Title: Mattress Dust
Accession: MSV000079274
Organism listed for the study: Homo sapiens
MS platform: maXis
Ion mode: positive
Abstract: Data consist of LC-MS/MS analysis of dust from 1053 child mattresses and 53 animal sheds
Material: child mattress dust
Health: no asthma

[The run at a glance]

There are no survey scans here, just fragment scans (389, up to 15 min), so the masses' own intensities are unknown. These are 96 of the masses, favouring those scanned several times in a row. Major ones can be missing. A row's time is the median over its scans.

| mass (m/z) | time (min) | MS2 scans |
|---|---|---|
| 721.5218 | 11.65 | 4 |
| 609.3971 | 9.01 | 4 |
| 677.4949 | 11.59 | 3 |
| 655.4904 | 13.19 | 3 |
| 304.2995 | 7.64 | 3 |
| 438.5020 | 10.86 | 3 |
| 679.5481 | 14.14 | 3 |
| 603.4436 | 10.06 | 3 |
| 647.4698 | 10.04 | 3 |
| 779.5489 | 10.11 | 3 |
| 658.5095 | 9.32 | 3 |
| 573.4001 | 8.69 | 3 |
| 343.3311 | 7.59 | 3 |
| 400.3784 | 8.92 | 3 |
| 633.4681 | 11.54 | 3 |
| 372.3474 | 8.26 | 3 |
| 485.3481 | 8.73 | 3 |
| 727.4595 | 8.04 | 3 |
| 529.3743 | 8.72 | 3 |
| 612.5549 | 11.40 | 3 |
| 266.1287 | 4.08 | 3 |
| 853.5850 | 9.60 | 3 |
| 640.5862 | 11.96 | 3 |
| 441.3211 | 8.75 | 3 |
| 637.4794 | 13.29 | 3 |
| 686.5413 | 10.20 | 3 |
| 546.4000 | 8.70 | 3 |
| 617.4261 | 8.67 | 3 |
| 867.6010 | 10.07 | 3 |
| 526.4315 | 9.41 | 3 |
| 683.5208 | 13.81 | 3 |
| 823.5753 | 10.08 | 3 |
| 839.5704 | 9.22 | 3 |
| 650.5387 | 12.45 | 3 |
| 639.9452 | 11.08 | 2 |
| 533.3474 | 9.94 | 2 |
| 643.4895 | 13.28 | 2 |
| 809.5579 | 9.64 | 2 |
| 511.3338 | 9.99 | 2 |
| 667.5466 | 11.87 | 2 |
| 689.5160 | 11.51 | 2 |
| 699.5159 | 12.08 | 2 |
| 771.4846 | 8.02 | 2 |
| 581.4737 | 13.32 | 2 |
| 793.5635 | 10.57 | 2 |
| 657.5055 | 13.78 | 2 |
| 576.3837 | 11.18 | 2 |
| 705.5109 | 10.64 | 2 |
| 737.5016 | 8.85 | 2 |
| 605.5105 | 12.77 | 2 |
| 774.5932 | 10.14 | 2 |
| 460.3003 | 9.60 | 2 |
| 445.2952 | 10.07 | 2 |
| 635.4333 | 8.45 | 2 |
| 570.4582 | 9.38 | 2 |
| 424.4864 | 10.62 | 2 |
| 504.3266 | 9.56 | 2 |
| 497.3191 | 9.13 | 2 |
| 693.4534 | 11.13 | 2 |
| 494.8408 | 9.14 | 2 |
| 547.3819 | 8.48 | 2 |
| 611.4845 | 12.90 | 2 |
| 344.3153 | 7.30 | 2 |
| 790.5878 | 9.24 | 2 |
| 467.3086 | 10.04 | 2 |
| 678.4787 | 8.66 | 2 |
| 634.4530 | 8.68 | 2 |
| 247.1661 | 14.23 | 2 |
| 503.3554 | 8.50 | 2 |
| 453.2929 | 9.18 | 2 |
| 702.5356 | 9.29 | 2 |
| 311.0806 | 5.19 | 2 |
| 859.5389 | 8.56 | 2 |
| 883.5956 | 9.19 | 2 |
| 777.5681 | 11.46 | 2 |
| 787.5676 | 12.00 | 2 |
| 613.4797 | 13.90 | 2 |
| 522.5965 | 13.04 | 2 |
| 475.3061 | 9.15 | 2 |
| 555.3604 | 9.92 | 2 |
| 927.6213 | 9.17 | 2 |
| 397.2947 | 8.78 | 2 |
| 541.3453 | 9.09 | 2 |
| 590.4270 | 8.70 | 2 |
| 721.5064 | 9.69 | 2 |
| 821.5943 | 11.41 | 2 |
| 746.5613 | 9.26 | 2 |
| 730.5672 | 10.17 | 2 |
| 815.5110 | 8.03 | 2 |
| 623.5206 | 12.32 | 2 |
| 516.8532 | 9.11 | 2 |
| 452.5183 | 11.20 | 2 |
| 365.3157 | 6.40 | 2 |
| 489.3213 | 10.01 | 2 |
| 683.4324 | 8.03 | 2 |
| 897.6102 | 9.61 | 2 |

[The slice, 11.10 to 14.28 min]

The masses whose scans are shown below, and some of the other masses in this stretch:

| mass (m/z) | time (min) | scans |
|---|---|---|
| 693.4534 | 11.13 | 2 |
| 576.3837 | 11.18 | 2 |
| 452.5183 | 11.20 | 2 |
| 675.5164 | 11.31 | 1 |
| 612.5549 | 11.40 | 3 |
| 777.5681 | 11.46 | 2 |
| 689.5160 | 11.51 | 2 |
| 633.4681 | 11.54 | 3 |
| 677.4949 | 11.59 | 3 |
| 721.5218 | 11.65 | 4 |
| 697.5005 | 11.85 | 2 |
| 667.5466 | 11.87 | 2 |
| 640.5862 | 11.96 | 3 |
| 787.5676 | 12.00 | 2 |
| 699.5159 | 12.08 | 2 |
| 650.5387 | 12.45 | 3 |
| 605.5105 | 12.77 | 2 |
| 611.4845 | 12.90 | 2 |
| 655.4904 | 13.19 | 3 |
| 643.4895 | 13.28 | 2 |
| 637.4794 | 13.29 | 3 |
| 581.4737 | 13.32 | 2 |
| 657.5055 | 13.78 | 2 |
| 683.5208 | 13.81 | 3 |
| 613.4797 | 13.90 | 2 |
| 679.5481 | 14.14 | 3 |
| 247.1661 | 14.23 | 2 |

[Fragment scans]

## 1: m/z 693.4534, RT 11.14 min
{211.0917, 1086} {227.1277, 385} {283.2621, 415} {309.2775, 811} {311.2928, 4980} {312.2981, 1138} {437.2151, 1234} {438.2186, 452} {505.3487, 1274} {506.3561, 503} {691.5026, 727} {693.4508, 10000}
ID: Tentative composition C37H66NaO10+.
Fragment ions:
  693.4508 = precursor
  437.2151 = C21H34NaO8+
  311.2928 = C20H39O2+
  283.2621 = C18H35O2+
  211.0917 = C9H16NaO4+

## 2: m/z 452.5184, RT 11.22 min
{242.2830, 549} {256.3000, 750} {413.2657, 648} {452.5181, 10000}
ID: C31H66N+; most likely C31H66N as [M]+. No structure assigned. Confidence 0.82. Likely class: Organonitrogen compounds.
Fragment ions:
  452.5181 = precursor
  256.3000 = C17H38N+
  242.2830 = C16H36N+
Chance of each structure for C31H66N [M]+:
  dimethyl-pentadecyl-tetradecylazanium, CCCCCCCCCCCCCCC[N+](C)(C)CCCCCCCCCCCCCC 49%
  not listed 51%

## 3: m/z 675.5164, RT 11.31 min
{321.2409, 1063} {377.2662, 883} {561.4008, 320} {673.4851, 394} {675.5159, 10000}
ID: Tentative composition C39H72NaO7+.

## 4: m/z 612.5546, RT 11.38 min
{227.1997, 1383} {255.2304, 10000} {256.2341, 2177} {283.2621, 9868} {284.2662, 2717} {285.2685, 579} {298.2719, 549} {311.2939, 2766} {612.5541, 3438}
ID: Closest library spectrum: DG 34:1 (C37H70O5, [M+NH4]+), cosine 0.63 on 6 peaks; too weak to name it. No formula scored well.

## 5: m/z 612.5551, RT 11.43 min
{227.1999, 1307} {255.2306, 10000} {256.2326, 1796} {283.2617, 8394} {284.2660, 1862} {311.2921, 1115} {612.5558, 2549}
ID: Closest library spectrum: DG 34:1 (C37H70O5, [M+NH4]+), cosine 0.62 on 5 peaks; too weak to name it. No formula scored well.

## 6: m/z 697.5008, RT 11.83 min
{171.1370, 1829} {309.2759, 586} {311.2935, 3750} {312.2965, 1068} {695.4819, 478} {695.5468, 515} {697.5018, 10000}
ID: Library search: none. Ranked ion formulas (unconfirmed): C36H74O10P+, score 0.09.

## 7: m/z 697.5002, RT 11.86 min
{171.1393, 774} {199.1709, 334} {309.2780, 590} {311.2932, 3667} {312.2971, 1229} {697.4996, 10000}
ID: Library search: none. Ranked ion formulas (unconfirmed): C36H74O10P+, score 0.09.

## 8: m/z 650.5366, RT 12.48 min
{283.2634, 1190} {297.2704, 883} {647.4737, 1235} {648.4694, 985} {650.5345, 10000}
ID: Tentative composition C37H73NNaO6+. This ion alone may not settle the call.

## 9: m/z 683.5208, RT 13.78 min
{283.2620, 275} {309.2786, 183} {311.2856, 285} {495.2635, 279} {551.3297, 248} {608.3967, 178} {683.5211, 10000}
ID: Tentative composition C41H72NaO6+. This ion alone may not settle the call.

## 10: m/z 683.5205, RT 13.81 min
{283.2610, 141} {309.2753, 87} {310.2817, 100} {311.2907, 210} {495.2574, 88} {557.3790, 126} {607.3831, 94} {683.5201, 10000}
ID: Tentative composition C41H72NaO6+. This ion alone may not settle the call. Confidence 0.80.
Fragment ions:
  683.5201 = precursor
  557.3790 = C32H54NaO6+
  311.2907 = C20H39O2+
  283.2610 = C18H35O2+

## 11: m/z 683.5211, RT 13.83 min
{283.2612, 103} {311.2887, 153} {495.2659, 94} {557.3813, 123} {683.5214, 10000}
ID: Tentative composition C41H72NaO6+. This ion alone may not settle the call.

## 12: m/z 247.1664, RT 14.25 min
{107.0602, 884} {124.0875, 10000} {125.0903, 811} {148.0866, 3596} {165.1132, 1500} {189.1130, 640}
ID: Tentative composition C12H19N6+. Confidence 0.74.
Fragment ions:
  189.1130 = C10H13N4+
  165.1132 = C8H13N4+
  148.0866 = C8H10N3+
  124.0875 = C6H10N3+
  107.0602 = C6H7N2+

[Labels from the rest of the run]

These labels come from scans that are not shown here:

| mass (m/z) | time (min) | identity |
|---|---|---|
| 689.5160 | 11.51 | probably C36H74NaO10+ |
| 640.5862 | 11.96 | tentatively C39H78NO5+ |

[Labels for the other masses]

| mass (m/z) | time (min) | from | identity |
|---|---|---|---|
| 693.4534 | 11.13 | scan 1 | tentatively C37H66NaO10+ |
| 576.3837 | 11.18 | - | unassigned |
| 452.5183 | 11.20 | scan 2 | probably C31H66N [M]+ |
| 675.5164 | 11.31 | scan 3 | tentatively C39H72NaO7+ |
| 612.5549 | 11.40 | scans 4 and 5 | unassigned |
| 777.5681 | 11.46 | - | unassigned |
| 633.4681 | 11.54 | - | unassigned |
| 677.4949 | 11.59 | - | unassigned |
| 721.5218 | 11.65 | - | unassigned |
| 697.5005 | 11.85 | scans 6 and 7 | unassigned |
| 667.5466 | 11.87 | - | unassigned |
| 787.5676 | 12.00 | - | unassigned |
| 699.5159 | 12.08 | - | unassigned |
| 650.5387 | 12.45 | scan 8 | tentatively C37H73NNaO6+ |
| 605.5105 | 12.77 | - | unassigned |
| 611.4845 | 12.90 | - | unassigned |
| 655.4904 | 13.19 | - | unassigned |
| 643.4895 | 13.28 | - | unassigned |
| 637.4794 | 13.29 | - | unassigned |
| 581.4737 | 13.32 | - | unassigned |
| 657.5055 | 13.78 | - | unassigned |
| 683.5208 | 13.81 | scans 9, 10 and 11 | tentatively C41H72NaO6+ |
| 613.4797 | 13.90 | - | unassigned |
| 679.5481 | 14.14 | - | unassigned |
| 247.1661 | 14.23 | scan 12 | tentatively C12H19N6+ |